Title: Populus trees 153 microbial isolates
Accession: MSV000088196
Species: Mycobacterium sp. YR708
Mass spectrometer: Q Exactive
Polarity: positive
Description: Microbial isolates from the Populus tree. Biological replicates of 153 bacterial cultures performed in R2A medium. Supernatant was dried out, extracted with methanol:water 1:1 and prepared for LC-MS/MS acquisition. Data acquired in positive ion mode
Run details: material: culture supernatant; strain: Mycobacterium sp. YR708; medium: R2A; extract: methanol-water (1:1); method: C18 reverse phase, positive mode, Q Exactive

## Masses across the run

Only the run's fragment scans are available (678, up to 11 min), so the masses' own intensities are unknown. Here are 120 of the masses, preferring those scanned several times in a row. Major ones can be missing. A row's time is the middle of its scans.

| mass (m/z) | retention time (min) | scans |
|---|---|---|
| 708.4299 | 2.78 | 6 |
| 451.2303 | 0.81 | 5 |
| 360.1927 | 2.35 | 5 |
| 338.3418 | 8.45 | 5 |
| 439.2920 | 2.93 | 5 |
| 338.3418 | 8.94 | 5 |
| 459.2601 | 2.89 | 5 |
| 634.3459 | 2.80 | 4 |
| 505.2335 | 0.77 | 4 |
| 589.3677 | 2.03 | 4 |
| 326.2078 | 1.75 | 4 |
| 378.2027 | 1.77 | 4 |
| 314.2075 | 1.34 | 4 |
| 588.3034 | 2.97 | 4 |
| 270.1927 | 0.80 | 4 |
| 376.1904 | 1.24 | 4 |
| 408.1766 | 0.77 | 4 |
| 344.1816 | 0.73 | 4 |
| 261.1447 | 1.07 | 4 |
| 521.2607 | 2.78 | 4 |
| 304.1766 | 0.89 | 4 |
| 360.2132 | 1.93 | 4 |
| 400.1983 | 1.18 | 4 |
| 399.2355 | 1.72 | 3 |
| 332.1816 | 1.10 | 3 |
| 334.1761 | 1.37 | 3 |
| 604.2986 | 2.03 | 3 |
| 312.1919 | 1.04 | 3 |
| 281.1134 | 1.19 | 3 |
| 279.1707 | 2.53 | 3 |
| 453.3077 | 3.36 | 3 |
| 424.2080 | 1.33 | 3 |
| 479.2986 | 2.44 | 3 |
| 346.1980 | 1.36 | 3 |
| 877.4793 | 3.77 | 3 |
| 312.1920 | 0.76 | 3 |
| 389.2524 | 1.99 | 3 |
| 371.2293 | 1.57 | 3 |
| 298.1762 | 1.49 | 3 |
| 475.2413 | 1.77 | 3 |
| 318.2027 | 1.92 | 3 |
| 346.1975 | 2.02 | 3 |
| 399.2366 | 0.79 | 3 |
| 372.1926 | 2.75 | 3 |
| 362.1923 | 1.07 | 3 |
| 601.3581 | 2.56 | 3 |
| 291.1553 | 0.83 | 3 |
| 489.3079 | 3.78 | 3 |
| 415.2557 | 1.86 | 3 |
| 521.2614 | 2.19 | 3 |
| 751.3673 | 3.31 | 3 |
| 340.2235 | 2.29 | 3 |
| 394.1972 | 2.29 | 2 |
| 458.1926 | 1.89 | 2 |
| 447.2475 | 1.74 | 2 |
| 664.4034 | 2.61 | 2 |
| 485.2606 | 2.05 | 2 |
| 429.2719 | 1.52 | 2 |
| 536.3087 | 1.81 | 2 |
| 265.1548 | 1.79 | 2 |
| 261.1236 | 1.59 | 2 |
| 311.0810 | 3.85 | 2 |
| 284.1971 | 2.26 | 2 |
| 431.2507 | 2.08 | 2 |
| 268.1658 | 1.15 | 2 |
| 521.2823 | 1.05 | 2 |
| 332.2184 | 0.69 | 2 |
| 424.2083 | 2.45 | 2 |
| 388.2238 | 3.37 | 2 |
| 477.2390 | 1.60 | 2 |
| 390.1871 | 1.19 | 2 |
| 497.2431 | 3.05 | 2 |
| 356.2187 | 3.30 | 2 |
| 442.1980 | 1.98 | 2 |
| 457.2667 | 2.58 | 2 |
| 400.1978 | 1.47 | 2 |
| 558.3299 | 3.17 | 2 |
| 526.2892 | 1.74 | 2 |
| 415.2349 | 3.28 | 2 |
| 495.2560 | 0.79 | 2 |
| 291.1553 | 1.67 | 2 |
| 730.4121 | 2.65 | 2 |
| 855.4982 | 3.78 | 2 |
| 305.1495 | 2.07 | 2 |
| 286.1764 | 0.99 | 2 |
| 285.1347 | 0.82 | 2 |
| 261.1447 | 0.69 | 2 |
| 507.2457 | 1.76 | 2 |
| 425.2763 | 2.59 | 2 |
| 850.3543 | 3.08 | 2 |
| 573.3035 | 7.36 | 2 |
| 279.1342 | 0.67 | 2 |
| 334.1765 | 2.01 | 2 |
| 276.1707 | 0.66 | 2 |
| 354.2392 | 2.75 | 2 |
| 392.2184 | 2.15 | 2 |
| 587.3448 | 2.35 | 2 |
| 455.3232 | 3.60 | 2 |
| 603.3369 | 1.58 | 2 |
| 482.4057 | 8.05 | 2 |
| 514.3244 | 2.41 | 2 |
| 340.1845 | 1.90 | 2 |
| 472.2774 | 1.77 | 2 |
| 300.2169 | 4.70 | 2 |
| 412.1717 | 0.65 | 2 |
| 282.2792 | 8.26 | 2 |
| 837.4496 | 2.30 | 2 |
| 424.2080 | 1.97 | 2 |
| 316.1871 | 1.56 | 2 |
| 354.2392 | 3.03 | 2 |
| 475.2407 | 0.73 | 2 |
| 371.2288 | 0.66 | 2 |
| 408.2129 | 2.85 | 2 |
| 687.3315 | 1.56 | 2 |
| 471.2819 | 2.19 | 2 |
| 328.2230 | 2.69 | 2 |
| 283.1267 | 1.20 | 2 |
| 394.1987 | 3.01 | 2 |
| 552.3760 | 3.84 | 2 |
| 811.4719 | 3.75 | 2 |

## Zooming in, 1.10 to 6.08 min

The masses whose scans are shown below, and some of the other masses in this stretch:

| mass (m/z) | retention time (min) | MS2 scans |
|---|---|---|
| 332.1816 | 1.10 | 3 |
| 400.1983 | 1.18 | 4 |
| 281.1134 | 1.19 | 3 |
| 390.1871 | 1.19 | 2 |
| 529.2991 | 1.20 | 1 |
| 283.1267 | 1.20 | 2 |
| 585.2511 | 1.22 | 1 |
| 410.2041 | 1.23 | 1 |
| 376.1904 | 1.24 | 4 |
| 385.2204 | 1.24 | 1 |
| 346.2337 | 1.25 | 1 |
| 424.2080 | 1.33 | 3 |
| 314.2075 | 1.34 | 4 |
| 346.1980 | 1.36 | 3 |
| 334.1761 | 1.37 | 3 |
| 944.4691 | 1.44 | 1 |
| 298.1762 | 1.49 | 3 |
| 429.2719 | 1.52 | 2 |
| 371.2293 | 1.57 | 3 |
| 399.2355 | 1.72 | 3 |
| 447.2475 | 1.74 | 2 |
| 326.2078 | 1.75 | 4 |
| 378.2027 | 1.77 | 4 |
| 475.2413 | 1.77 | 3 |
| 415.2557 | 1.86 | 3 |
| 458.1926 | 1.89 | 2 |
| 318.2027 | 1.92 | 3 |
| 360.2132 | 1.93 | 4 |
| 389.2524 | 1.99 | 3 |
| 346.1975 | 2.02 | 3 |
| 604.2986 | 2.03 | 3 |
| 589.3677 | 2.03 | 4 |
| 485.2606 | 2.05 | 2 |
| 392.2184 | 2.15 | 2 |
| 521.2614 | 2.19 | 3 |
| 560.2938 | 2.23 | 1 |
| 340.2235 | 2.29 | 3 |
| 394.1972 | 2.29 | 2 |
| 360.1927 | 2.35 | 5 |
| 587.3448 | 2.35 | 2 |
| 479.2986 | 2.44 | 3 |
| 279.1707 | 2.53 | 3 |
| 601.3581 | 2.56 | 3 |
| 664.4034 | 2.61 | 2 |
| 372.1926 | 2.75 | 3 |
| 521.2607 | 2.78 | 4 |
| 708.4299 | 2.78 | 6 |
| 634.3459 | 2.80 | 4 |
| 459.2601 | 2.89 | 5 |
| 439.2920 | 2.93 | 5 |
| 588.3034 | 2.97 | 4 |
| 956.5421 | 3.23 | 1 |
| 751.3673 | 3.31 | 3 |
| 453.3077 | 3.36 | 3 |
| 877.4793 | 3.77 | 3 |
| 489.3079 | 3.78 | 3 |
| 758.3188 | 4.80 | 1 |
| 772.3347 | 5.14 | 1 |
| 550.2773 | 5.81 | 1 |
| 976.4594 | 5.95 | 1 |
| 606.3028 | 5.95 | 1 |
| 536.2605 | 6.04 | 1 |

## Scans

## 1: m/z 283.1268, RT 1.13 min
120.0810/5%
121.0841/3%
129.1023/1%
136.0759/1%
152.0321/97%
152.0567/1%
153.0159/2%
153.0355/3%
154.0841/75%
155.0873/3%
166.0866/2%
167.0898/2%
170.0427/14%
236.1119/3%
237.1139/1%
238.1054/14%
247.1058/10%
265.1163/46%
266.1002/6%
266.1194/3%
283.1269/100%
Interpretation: Tentatively gamma-Glutamylleucine, CC(C)CC(NC(=O)CCC(N)C(=O)O)C(=O)O or a related isomer (C11H20N2O5, [M+Na]+). Class: Carboxylic acids and derivatives.
Fragment ions:
  152.0321 C5H7NNaO3+ (loss of C6H13NO2)
  154.0841 C6H13NNaO2+ (loss of C5H7NO3)
  170.0427 C5H9NNaO4+ (loss of C6H11NO)
  238.1054 C10H17NNaO4+ (loss of CH3NO)
  265.1163 C11H18N2NaO4+ (loss of H2O)
  266.1002 C11H17NNaO5+ (loss of NH3)
  283.1269 precursor
Chance of each structure for C11H20N2O5 [M+Na]+:
  0.15 gamma-Glutamylleucine, CC(C)CC(NC(=O)CCC(N)C(=O)O)C(=O)O
  0.05 gamma-Glu-Ile, CCC(C)C(NC(=O)CCC(N)C(=O)O)C(=O)O
  0.80 none of these

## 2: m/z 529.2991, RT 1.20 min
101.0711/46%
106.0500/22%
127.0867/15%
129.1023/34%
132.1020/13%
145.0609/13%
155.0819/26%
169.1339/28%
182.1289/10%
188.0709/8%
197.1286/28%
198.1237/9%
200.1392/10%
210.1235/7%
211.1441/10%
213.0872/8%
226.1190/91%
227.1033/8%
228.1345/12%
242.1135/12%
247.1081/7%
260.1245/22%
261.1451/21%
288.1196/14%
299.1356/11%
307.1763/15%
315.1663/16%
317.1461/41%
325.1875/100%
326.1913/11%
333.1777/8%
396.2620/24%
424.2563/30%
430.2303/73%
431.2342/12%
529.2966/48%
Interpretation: Ion C23H41N6O8+, likely [M+H]+ of C23H40N6O8; structure open.
Fragment ions:
  101.0711 C4H9N2O+
  106.0500 C3H8NO3+
  127.0867 C6H11N2O+
  132.1020 C6H14NO2+
  145.0609 C5H9N2O3+
  155.0819 C7H11N2O2+
  169.1339 C9H17N2O+
  182.1289 C9H16N3O+
  188.0709 C11H10NO2+
  197.1286 C10H17N2O2+
  198.1237 C9H16N3O2+
  200.1392 C9H18N3O2+
  210.1235 C10H16N3O2+
  211.1441 C11H19N2O2+
  213.0872 C9H13N2O4+
  226.1190 C10H16N3O3+
  228.1345 C10H18N3O3+
  242.1135 C10H16N3O4+
  247.1081 C13H15N2O3+
  260.1245 C10H18N3O5+
  288.1196 C11H18N3O6+
  299.1356 C12H19N4O5+
  315.1663 C13H23N4O5+
  317.1461 C12H21N4O6+
  325.1875 C15H25N4O4+
  333.1777 C13H25N4O6+ (loss of C10H16N2O2)
  424.2563 C20H34N5O5+ (loss of C3H7NO3)
  430.2303 C18H32N5O7+ (loss of C5H9NO)
  529.2966 precursor

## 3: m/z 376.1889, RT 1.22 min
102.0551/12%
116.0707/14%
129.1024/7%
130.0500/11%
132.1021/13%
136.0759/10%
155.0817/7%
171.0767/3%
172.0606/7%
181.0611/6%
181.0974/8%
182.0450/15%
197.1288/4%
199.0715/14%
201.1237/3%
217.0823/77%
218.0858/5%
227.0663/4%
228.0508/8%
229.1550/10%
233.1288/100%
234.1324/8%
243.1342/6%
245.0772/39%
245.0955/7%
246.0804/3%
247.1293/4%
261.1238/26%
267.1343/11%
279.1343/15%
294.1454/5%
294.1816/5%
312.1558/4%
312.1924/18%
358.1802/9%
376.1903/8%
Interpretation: Tentative composition C16H30N3O5S+. This scan alone may not settle the call.
Fragment ions:
  102.0551 C4H8NO2+
  116.0707 C5H10NO2+
  130.0500 C5H8NO3+
  132.1021 C6H14NO2+
  136.0759 C8H10NO+
  155.0817 C7H11N2O2+
  172.0606 C7H10NO4+
  181.0611 C8H9N2O3+
  181.0974 C9H13N2O2+ (loss of C7H17NO3S)
  182.0450 C8H8NO4+
  199.0715 C8H11N2O4+ (loss of C8H19NOS)
  217.0823 C8H13N2O5+ (loss of C8H17NS)
  227.0663 C9H11N2O5+
  229.1550 C11H21N2O3+ (loss of C5H9NO2S)
  233.1288 C13H17N2O2+
  243.1342 C11H19N2O4+ (loss of C5H11NOS)
  245.0955 C10H17N2O3S+ (loss of C6H13NO2)
  261.1238 C14H17N2O3+
  267.1343 C13H19N2O4+
  279.1343 C14H19N2O4+
  294.1454 C14H20N3O4+
  294.1816 C15H24N3O3+
  312.1558 C14H22N3O5+
  312.1924 C15H26N3O4+ (loss of CH4OS)
  358.1802 C16H28N3O4S+ (loss of H2O)
  376.1903 precursor

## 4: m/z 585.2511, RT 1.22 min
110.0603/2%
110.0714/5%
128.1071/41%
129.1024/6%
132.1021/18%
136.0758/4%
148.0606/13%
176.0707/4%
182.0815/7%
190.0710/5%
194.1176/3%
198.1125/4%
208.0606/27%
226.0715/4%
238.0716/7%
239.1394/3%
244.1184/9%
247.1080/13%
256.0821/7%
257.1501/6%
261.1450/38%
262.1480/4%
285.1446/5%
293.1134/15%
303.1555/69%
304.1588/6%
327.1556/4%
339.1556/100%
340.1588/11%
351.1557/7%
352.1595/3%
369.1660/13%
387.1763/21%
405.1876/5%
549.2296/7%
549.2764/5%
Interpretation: Tentative composition C23H41N2O15+. This scan alone may not settle the call.
Fragment ions:
  128.1071 C7H14NO+
  132.1021 C6H14NO2+
  148.0606 C5H10NO4+
  176.0707 C10H10NO2+
  182.0815 C9H12NO3+
  190.0710 C7H12NO5+
  208.0606 C10H10NO4+
  238.0716 C11H12NO5+
  244.1184 C11H18NO5+
  247.1080 C13H15N2O3+
  256.0821 C11H14NO6+
  257.1501 C12H21N2O4+
  261.1450 C11H21N2O5+
  285.1446 C13H21N2O5+
  293.1134 C14H17N2O5+
  303.1555 C13H23N2O6+
  327.1556 C15H23N2O6+
  387.1763 C17H27N2O8+ (loss of C6H14O7)
  405.1876 C17H29N2O9+ (loss of C6H12O6)
  549.2296 C23H37N2O13+ (loss of 2 H2O)

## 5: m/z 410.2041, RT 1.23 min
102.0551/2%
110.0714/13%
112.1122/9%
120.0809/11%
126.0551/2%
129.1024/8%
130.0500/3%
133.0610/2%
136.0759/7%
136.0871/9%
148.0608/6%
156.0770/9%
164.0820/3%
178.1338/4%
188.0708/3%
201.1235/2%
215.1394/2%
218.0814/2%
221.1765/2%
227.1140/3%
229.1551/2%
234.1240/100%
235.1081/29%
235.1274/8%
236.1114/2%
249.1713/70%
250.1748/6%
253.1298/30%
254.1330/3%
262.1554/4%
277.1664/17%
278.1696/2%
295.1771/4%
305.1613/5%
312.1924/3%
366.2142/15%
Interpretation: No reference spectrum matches. Candidate ion formulas, none certain: C18H28N5O6+ 0.18. Mass differences fit CO2 to 366.2142. Small ions: 156.0770 C6H10N3O2+, 148.0608 C5H10NO4+, 136.0871 C7H10N3+, 136.0759 C8H10NO+, 112.1122 C7H14N+, 110.0714 C5H8N3+.

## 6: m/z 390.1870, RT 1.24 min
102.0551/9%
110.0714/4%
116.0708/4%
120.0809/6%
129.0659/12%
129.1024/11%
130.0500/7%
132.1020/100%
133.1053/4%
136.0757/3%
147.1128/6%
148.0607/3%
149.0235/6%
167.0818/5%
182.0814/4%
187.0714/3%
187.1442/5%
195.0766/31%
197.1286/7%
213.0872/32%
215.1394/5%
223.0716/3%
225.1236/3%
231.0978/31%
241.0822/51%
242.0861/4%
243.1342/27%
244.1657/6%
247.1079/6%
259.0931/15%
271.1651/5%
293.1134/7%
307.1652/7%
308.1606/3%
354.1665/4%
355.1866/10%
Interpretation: Tentatively Glu-Ile-Glu, CCC(C)C(NC(=O)C(N)CCC(=O)O)C(=O)NC(CCC(=O)O)C(=O)O or a related isomer (C16H27N3O8, [M+H]+).
Fragment ions:
  102.0551 C4H8NO2+
  110.0714 C5H8N3+
  129.0659 C5H9N2O2+
  130.0500 C5H8NO3+
  132.1020 C6H14NO2+
  147.1128 C6H15N2O2+
  149.0235 C8H5O3+
  167.0818 C8H11N2O2+
  182.0814 C9H12NO3+
  187.1442 C9H19N2O2+
  195.0766 C9H11N2O3+ (loss of C7H17NO5)
  197.1286 C10H17N2O2+ (loss of C6H11NO6)
  213.0872 C9H13N2O4+ (loss of C7H15NO4)
  215.1394 C10H19N2O3+ (loss of C6H9NO5)
  231.0978 C9H15N2O5+ (loss of C7H13NO3)
  241.0822 C10H13N2O5+ (loss of C6H15NO3)
  243.1342 C11H19N2O4+ (loss of C5H9NO4)
  244.1657 C11H22N3O3+ (loss of C5H6O5)
  247.1079 C13H15N2O3+
  259.0931 C10H15N2O6+ (loss of C6H13NO2)
  271.1651 C13H23N2O4+ (loss of C3H5NO4)
  293.1134 C14H17N2O5+

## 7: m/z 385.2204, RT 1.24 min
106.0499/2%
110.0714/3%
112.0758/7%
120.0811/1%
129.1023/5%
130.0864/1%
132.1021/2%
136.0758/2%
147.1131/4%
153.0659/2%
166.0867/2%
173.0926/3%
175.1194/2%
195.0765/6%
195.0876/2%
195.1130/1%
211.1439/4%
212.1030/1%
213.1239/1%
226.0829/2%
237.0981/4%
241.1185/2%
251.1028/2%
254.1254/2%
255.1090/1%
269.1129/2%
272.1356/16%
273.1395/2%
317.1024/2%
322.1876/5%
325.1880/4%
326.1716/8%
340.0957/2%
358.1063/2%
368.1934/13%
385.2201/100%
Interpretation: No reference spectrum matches. Candidate ion formulas, none certain: C16H29N6O5+ 0.81. Top candidate: [M+H]+ of C16H28N6O5. Assuming C16H29N6O5+: peaks explained: 368.1934 C16H26N5O5+, 326.1716 C15H24N3O5+, 325.1880 C15H25N4O4+, 322.1876 C15H24N5O3+, 272.1356 C10H18N5O4+, 269.1129 C12H17N2O5+, 255.1090 C10H15N4O4+, 254.1254 C10H16N5O3+, 251.1028 C12H15N2O4+, 241.1185 C11H17N2O4+, 237.0981 C10H13N4O3+, 226.0829 C9H12N3O4+, 213.1239 C10H17N2O3+, 212.1030 C9H14N3O3+, 211.1439 C11H19N2O2+, 195.1130 C10H15N2O2+, 195.0876 C8H11N4O2+, 195.0765 C9H11N2O3+, 175.1194 C6H15N4O2+, 173.0926 C7H13N2O3+, 166.0867 C9H12NO2+, 153.0659 C7H9N2O2+, 147.1131 C6H15N2O2+, 136.0758 C8H10NO+, 132.1021 C6H14NO2+, 130.0864 C6H12NO2+, 112.0758 C6H10NO+, 110.0714 C5H8N3+, 106.0499 C3H8NO3+. Mass differences fit NH3 to 368.1934.

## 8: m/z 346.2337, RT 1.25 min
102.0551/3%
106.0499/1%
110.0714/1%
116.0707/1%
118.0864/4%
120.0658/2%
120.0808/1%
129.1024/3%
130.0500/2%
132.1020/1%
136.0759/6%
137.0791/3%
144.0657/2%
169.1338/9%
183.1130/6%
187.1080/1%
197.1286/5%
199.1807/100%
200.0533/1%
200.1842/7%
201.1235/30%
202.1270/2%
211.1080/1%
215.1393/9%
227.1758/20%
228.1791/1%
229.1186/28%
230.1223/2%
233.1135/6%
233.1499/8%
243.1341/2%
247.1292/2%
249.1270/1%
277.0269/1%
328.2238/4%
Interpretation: Tentatively Leu-Thr-Ile, CCC(C)C(NC(=O)C(NC(=O)C(N)CC(C)C)C(C)O)C(=O)O or a related isomer (C16H31N3O5, [M+H]+).
Fragment ions:
  136.0759 C8H10NO+
  169.1338 C9H17N2O+ (loss of C7H15NO4)
  183.1130 C9H15N2O2+ (loss of C7H17NO3)
  197.1286 C10H17N2O2+ (loss of C6H15NO3)
  199.1807 C11H23N2O+ (loss of C5H9NO4)
  201.1235 C9H17N2O3+ (loss of C7H15NO2)
  215.1393 C10H19N2O3+ (loss of C6H13NO2)
  227.1758 C12H23N2O2+ (loss of C4H9NO3)
  229.1186 C10H17N2O4+ (loss of C6H15NO)
  233.1135 C9H17N2O5+ (loss of C7H15N)
  233.1499 C10H21N2O4+ (loss of C6H11NO)
  328.2238 C16H30N3O4+ (loss of H2O)

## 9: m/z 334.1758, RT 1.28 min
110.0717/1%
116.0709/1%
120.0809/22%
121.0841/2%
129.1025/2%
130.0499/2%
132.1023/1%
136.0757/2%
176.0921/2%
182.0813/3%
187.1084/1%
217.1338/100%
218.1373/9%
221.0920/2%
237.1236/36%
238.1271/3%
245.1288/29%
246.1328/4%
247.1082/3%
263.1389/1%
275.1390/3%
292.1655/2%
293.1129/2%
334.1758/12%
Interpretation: Tentatively Pro-Phe-Ala, CC(NC(=O)C(Cc1ccccc1)NC(=O)C1CCCN1)C(=O)O or a related isomer (C17H23N3O4, [M+H]+).
Fragment ions:
  217.1338 C13H17N2O+ (loss of C4H7NO3)
  237.1236 C12H17N2O3+ (loss of C5H7NO)
  245.1288 C14H17N2O2+ (loss of C3H7NO2)
  334.1758 precursor
Chance of each structure for C17H23N3O4 [M+H]+:
  0.35 Pro-Phe-Ala, CC(NC(=O)C(Cc1ccccc1)NC(=O)C1CCCN1)C(=O)O
  0.65 none of these

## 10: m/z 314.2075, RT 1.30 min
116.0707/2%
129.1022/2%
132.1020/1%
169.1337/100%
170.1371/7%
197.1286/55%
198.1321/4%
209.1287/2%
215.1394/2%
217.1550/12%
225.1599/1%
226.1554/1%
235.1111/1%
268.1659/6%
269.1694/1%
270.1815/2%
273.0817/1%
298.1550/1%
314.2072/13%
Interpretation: Likely Pro-Val-Val, CC(C)C(NC(=O)C(NC(=O)C1CCCN1)C(C)C)C(=O)O or a close isomer (C15H27N3O4, [M+H]+).
Fragment ions:
  169.1337 C9H17N2O+ (loss of C6H11NO3)
  197.1286 C10H17N2O2+ (loss of C5H11NO2)
  217.1550 C10H21N2O3+ (loss of C5H7NO)
  268.1659 C13H22N3O3+ (loss of C2H6O)
  314.2072 precursor

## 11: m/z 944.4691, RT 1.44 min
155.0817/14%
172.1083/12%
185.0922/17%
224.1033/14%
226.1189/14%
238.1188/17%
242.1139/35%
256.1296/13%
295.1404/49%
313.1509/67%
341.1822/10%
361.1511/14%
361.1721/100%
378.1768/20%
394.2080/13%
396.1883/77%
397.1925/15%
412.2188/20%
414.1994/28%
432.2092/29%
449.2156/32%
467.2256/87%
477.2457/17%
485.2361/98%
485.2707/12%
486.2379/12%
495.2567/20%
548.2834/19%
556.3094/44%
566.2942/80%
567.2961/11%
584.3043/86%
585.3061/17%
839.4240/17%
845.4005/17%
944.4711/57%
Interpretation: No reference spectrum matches. No confident formula. Small ions: 172.1083 C7H14N3O2+, 155.0817 C7H11N2O2+.

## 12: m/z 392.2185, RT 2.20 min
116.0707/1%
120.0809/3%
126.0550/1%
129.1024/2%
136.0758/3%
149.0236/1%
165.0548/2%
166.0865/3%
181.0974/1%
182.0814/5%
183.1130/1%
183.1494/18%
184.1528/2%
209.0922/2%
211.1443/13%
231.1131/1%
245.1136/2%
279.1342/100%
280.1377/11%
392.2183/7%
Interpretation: Tentatively Ile-Pro-Tyr, CCC(C)C(N)C(=O)N1CCCC1C(=O)NC(Cc1ccc(O)cc1)C(=O)O or a related isomer (C20H29N3O5, [M+H]+). Class: Carboxylic acids and derivatives.
Fragment ions:
  182.0814 C9H12NO3+
  183.1494 C10H19N2O+
  211.1443 C11H19N2O2+ (loss of C9H11NO3)
  279.1342 C14H19N2O4+ (loss of C6H11NO)
  392.2183 precursor
Chance of each structure for C20H29N3O5 [M+H]+:
  0.16 Ile-Pro-Tyr, CCC(C)C(N)C(=O)N1CCCC1C(=O)NC(Cc1ccc(O)cc1)C(=O)O
  0.11 Leu-Pro-Tyr, CC(C)CC(N)C(=O)N1CCCC1C(=O)NC(Cc1ccc(O)cc1)C(=O)O
  0.73 none of these

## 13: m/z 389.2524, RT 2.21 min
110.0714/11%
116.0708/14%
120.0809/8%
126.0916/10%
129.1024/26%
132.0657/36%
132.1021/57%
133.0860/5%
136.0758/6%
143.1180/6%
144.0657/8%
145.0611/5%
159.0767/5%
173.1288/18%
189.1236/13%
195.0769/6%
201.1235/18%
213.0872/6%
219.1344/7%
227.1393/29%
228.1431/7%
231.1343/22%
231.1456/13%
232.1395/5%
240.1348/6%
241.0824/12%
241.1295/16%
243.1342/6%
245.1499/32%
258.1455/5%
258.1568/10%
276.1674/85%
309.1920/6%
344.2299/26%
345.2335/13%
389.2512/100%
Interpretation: Tentative composition C16H33N6O5+. This scan alone may not settle the call.
Fragment ions:
  110.0714 C5H8N3+
  116.0708 C5H10NO2+
  126.0916 C7H12NO+
  132.0657 C5H10NO3+
  132.1021 C6H14NO2+
  133.0860 C6H13O3+
  136.0758 C8H10NO+
  143.1180 C7H15N2O+
  144.0657 C6H10NO3+
  145.0611 C5H9N2O3+
  159.0767 C6H11N2O3+
  173.1288 C8H17N2O2+
  189.1236 C8H17N2O3+
  195.0769 C9H11N2O3+
  201.1235 C9H17N2O3+ (loss of C7H16N4O2)
  213.0872 C9H13N2O4+ (loss of C7H20N4O)
  219.1344 C9H19N2O4+ (loss of C7H14N4O)
  227.1393 C11H19N2O3+ (loss of C5H14N4O2)
  231.1343 C10H19N2O4+ (loss of C6H14N4O)
  231.1456 C9H19N4O3+ (loss of C7H14N2O2)
  240.1348 C11H18N3O3+ (loss of C5H15N3O2)
  241.1295 C10H17N4O3+ (loss of C6H16N2O2)
  243.1342 C11H19N2O4+ (loss of C5H14N4O)
  245.1499 C11H21N2O4+ (loss of C5H12N4O)
  258.1455 C11H20N3O4+ (loss of C5H13N3O)
  258.1568 C10H20N5O3+ (loss of C6H13NO2)
  276.1674 C10H22N5O4+ (loss of C6H11NO)
  309.1920 C15H25N4O3+
  344.2299 C15H30N5O4+ (loss of CH3NO)
  389.2512 precursor

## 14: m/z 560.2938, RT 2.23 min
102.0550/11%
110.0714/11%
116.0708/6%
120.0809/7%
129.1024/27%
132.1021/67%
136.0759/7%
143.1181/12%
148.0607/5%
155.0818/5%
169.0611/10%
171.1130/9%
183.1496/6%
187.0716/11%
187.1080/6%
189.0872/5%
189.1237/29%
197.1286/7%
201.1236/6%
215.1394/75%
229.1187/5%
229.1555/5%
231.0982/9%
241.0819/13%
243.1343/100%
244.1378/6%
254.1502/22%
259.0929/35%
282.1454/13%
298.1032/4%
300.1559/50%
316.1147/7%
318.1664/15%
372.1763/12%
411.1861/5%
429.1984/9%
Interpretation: Ion C24H42N5O10+, likely [M+H]+ of C24H41N5O10; structure open.
Fragment ions:
  102.0550 C4H8NO2+
  110.0714 C5H8N3+
  116.0708 C5H10NO2+
  132.1021 C6H14NO2+
  136.0759 C8H10NO+
  143.1181 C7H15N2O+
  148.0607 C5H10NO4+
  155.0818 C7H11N2O2+
  169.0611 C7H9N2O3+
  171.1130 C8H15N2O2+
  183.1496 C10H19N2O+
  187.0716 C7H11N2O4+
  187.1080 C8H15N2O3+
  189.0872 C7H13N2O4+
  189.1237 C8H17N2O3+
  197.1286 C10H17N2O2+
  201.1236 C9H17N2O3+
  215.1394 C10H19N2O3+
  229.1187 C10H17N2O4+
  229.1555 C11H21N2O3+
  231.0982 C9H15N2O5+
  241.0819 C10H13N2O5+
  243.1343 C11H19N2O4+
  254.1502 C12H20N3O3+
  259.0929 C10H15N2O6+
  282.1454 C13H20N3O4+
  298.1032 C12H16N3O6+
  300.1559 C13H22N3O5+
  316.1147 C12H18N3O7+
  318.1664 C13H24N3O6+
  372.1763 C16H26N3O7+ (loss of C8H16N2O3)
  429.1984 C18H29N4O8+ (loss of C6H13NO2)

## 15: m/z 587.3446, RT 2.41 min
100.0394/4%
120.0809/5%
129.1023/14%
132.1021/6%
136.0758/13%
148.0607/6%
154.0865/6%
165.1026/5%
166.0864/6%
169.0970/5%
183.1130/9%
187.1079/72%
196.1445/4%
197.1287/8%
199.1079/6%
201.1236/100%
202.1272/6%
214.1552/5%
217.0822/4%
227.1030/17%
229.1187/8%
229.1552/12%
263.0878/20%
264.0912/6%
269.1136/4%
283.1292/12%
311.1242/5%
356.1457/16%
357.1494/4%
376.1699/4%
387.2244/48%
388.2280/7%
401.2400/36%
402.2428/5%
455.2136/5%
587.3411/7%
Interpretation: Tentative composition C31H47N4O7+.
Fragment ions:
  132.1021 C6H14NO2+
  136.0758 C8H10NO+
  148.0607 C5H10NO4+
  154.0865 C8H12NO2+
  165.1026 C9H13N2O+
  166.0864 C9H12NO2+
  169.0970 C8H13N2O2+
  183.1130 C9H15N2O2+
  187.1079 C8H15N2O3+
  197.1287 C10H17N2O2+
  199.1079 C9H15N2O3+
  201.1236 C9H17N2O3+
  214.1552 C10H20N3O2+
  217.0822 C8H13N2O5+
  227.1030 C10H15N2O4+
  229.1187 C10H17N2O4+
  229.1552 C11H21N2O3+
  263.0878 C9H15N2O7+
  269.1136 C12H17N2O5+
  283.1292 C13H19N2O5+
  311.1242 C14H19N2O6+
  356.1457 C15H22N3O7+
  387.2244 C17H31N4O6+
  401.2400 C18H33N4O6+ (loss of C13H14O)
  587.3411 precursor

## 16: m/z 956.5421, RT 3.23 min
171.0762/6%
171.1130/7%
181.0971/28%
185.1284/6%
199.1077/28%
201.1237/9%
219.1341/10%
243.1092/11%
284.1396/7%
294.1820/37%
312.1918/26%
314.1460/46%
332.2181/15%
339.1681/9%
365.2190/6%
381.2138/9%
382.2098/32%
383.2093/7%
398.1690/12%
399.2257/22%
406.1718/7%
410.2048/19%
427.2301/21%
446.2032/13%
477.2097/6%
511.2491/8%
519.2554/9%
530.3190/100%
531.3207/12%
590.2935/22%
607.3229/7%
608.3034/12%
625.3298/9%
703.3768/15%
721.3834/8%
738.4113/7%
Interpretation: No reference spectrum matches. No confident formula. Small ions: 171.1130 C8H15N2O2+, 171.0762 C7H11N2O3+.

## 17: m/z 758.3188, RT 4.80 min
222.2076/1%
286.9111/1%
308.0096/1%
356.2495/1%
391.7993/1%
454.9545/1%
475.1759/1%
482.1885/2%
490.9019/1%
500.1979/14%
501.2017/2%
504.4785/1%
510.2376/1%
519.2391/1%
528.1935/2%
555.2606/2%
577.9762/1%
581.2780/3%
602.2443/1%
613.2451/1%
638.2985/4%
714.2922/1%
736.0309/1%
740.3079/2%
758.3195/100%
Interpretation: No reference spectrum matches. No confident formula. Mass differences fit H2O to 740.3079.

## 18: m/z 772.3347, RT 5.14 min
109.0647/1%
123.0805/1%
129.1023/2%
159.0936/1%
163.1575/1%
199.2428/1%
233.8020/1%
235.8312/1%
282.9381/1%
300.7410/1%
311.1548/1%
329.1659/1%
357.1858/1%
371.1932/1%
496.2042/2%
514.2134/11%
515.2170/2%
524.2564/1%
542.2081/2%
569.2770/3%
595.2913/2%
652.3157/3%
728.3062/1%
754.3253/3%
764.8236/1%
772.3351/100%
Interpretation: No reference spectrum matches. No confident formula. Mass differences fit H2O to 754.3253. Small ions: 123.0805 C8H11O+, 109.0647 C7H9O+.

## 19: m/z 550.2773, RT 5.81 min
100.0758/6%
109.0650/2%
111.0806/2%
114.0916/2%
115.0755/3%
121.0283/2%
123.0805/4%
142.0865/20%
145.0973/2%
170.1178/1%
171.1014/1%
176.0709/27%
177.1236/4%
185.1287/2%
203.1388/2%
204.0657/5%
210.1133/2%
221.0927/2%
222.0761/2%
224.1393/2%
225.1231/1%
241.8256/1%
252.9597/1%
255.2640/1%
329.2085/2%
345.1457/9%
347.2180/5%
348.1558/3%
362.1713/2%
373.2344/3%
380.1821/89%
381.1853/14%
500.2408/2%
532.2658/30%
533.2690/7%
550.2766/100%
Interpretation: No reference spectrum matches. Candidate ion formulas, none certain: C27H40N3O9+ 0.13; C28H44N3O4S2+ 0.09. Mass differences fit H2O to 532.2658. Small ions: 142.0865 C7H12NO2+, 100.0758 C5H10NO+.

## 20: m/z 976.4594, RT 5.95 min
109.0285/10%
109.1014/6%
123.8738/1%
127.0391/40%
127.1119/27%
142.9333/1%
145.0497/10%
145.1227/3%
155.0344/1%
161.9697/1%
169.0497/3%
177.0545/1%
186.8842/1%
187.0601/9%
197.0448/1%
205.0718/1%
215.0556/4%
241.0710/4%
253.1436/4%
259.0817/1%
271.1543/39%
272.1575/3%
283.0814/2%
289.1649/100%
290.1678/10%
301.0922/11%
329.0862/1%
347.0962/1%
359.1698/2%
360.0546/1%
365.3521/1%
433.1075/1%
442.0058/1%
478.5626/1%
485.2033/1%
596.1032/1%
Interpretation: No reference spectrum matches. No confident formula. Small ions: 145.0497 C6H9O4+, 127.1119 C8H15O+, 127.0391 C6H7O3+, 109.1014 C8H13+, 109.0285 C6H5O2+.

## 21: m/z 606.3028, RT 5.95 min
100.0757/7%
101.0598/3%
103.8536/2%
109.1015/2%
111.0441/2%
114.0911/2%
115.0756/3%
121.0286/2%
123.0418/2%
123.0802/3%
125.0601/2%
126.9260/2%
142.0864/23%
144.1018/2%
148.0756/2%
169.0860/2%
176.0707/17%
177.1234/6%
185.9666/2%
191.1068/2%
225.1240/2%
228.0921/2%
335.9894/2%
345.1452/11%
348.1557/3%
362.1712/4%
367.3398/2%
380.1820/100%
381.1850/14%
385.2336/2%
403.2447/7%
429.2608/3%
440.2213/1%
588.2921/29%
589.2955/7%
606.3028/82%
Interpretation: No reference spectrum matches. Candidate ion formulas, none certain: C30H44N3O10+ 0.63. Top candidate: [M+H]+ of C30H43N3O10. Assuming C30H44N3O10+: assigned product ions: 588.2921 C30H42N3O9+, 403.2447 C19H35N2O7+, 380.1820 C18H26N3O6+, 345.1452 C18H21N2O5+, 177.1234 C7H17N2O3+, 176.0707 C10H10NO2+, 142.0864 C7H12NO2+, 100.0757 C5H10NO+. Mass differences fit H2O to 588.2921.

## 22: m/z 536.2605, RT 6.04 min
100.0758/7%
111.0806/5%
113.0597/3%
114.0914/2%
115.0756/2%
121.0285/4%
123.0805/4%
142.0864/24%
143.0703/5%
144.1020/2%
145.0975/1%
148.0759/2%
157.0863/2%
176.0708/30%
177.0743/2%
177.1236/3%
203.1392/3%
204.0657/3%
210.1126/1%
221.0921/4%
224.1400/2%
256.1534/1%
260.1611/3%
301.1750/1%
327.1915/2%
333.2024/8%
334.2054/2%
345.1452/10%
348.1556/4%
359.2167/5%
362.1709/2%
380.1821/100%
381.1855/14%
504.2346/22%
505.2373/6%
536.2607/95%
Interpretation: Ion C26H38N3O9+, likely [M+H]+ of C26H37N3O9; structure open. This scan alone may not settle the call.
Fragment ions:
  100.0758 C5H10NO+
  111.0806 C7H11O+
  121.0285 C7H5O2+
  123.0805 C8H11O+
  142.0864 C7H12NO2+
  143.0703 C7H11O3+
  176.0708 C10H10NO2+
  333.2024 C15H29N2O6+
  345.1452 C18H21N2O5+ (loss of C8H17NO4)
  359.2167 C17H31N2O6+ (loss of C9H7NO3)
  380.1821 C18H26N3O6+ (loss of C8H12O3)
  504.2346 C25H34N3O8+ (loss of CH4O)
  536.2607 precursor

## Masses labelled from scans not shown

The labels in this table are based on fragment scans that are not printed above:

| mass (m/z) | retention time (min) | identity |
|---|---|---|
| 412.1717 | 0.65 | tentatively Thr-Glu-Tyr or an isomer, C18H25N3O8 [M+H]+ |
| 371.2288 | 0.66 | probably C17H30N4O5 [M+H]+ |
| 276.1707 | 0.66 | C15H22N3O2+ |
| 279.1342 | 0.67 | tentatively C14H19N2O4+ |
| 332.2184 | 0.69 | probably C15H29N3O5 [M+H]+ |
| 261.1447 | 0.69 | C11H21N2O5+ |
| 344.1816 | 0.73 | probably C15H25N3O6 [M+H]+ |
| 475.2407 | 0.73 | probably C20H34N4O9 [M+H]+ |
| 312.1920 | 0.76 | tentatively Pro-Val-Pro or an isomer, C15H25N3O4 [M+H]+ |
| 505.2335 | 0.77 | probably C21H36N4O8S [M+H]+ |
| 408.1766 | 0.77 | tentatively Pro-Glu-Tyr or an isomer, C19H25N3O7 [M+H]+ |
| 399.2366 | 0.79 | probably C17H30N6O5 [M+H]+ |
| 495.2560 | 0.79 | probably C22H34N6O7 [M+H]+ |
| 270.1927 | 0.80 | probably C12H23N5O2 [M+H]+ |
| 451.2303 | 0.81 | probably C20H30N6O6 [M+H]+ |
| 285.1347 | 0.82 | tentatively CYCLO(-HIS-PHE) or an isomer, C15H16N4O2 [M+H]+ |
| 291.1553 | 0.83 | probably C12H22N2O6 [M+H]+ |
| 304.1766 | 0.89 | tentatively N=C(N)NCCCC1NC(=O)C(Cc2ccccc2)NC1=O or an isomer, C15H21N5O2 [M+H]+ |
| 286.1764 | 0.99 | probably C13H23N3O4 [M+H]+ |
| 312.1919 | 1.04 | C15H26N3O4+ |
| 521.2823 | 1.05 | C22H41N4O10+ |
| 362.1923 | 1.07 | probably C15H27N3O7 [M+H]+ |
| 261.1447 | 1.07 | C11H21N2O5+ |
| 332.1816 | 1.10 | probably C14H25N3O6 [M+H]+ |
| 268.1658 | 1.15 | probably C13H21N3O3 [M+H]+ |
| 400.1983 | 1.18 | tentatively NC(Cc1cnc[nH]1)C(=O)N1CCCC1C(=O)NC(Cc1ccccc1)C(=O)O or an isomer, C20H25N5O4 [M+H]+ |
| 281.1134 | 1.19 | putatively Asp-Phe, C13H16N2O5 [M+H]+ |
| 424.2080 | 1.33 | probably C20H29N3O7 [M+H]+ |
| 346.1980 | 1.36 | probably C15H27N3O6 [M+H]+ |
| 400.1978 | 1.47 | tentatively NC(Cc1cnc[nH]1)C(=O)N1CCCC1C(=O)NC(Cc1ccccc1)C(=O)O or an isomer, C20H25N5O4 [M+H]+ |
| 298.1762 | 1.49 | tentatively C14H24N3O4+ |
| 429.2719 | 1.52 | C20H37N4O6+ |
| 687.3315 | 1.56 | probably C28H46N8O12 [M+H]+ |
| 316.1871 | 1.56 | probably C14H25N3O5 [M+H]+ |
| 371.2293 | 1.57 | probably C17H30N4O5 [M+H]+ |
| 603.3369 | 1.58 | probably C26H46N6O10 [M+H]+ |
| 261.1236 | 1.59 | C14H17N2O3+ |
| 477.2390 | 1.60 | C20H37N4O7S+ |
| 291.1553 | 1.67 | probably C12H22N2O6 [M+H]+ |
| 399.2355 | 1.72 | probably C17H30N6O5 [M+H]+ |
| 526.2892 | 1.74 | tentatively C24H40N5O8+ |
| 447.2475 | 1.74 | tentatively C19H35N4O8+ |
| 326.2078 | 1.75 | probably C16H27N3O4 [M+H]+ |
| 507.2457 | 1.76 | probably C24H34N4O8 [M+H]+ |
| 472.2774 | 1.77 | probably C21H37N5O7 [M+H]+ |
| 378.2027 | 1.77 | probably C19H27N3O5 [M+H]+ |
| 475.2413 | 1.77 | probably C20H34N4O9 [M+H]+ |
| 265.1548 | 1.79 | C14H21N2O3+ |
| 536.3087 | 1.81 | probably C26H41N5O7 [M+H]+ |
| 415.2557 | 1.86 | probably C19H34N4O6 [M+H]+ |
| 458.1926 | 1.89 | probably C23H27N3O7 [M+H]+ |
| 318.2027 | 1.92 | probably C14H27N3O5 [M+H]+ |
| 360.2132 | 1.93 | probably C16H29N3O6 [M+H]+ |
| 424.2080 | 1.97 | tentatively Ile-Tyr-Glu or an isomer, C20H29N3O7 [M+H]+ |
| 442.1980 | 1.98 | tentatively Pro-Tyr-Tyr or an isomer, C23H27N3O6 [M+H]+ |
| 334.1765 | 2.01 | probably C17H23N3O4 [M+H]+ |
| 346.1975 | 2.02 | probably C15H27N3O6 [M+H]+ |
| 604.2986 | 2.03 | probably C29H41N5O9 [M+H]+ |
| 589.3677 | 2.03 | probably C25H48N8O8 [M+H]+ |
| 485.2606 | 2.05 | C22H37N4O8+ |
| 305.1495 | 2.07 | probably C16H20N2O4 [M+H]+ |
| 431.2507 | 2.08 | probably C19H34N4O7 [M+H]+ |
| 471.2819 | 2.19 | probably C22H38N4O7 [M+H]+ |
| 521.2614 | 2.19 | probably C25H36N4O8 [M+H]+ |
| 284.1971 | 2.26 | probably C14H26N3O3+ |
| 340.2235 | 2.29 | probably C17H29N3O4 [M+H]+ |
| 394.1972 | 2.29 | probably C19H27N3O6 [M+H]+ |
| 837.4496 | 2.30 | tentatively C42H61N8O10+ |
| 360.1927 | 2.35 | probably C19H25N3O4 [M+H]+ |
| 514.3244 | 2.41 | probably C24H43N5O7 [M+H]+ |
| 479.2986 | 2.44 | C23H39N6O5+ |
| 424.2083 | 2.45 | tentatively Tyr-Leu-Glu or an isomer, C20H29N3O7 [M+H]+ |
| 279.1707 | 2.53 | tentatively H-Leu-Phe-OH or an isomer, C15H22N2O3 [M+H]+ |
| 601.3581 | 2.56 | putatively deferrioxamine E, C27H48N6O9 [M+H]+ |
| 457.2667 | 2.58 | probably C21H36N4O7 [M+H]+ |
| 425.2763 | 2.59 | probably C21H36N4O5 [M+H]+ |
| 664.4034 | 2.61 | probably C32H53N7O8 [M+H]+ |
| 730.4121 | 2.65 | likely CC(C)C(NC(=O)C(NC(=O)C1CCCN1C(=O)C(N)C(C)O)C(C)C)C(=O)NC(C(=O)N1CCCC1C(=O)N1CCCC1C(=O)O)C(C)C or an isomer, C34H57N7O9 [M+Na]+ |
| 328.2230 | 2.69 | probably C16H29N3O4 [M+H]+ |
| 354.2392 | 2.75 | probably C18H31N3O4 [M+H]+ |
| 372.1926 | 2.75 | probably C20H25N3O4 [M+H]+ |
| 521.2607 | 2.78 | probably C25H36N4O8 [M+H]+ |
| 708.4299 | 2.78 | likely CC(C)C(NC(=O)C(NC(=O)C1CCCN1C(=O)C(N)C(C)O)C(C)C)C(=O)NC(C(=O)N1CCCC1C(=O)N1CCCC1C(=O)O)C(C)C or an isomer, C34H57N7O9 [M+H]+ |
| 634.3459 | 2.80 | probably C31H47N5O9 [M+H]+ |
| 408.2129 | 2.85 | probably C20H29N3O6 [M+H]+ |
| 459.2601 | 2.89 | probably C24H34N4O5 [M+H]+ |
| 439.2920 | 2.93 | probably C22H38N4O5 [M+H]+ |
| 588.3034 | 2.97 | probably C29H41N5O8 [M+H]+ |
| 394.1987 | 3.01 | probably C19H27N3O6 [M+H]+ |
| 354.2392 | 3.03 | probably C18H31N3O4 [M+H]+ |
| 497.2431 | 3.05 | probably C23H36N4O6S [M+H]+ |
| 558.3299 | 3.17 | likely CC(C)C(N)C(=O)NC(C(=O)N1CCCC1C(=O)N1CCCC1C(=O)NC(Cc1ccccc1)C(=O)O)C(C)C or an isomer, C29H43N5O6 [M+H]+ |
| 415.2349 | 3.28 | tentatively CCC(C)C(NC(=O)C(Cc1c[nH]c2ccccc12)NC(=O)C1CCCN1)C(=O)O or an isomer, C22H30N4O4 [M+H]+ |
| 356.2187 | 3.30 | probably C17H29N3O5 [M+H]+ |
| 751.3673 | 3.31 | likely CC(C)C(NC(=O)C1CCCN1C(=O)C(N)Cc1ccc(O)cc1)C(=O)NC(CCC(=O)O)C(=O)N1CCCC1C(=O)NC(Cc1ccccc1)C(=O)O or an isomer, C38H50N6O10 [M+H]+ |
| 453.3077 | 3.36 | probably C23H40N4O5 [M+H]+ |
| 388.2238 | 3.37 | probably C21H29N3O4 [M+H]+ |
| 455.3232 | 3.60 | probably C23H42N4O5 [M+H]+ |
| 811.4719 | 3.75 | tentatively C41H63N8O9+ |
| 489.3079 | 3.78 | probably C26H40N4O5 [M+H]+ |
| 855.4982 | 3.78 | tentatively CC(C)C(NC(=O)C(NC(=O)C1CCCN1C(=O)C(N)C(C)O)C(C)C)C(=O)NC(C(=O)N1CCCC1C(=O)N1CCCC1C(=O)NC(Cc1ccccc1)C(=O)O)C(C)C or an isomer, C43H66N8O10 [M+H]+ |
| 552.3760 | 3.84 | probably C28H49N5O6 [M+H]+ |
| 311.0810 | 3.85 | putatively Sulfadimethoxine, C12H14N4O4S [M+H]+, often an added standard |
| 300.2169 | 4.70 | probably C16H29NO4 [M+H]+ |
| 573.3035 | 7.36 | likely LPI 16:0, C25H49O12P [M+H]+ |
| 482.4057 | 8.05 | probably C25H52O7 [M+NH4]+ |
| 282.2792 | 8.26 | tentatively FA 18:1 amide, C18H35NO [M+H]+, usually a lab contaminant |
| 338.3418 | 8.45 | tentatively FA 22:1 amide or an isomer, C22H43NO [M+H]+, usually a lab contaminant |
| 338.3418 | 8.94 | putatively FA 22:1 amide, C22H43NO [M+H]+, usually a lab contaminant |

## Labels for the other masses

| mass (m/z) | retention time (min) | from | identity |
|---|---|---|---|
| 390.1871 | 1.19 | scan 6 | tentatively Glu-Ile-Glu or an isomer, C16H27N3O8 [M+H]+ |
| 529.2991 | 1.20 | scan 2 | probably C23H40N6O8 [M+H]+ |
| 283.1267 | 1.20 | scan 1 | tentatively gamma-Glutamylleucine or an isomer, C11H20N2O5 [M+Na]+ |
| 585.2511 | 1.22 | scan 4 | tentatively C23H41N2O15+ |
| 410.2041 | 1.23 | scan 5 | unassigned |
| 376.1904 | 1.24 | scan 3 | tentatively C16H30N3O5S+ |
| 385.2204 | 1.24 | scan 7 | unassigned |
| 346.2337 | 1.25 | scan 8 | tentatively Leu-Thr-Ile or an isomer, C16H31N3O5 [M+H]+ |
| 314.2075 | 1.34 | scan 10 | likely Pro-Val-Val or an isomer, C15H27N3O4 [M+H]+ |
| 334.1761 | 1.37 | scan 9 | tentatively Pro-Phe-Ala or an isomer, C17H23N3O4 [M+H]+ |
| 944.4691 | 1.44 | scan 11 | unassigned |
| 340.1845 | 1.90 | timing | probably [M+Na]+ of the molecule that gives 318.2027 (C14H27N3O5) |
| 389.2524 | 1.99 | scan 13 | tentatively C16H33N6O5+ |
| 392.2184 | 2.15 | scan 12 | tentatively Ile-Pro-Tyr or an isomer, C20H29N3O5 [M+H]+ |
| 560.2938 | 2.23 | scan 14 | probably C24H41N5O10 [M+H]+ |
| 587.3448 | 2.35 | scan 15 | tentatively C31H47N4O7+ |
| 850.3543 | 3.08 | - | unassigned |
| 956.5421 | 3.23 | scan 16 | unassigned |
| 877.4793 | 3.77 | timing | probably [M+Na]+ of the molecule that gives 855.4982 (C43H66N8O10) |
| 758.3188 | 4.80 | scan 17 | unassigned |
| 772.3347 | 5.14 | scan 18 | unassigned |
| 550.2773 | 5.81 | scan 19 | unassigned |
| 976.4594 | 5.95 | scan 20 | unassigned |
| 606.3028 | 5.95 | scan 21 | unassigned |
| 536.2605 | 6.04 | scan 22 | probably C26H37N3O9 [M+H]+ |

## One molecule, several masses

- At 1.92 min, 2 masses probably come from one molecule, C14H27N3O5: 318.2027 [M+H]+ and 340.1845 [M+Na]+.
- At 3.78 min, 2 masses probably come from one molecule, tentatively CC(C)C(NC(=O)C(NC(=O)C1CCCN1C(=O)C(N)C(C)O)C(C)C)C(=O)NC(C(=O)N1CCCC1C(=O)N1CCCC1C(=O)NC(Cc1ccccc1)C(=O)O)C(C)C or an isomer (C43H66N8O10): 855.4982 [M+H]+ and 877.4793 [M+Na]+.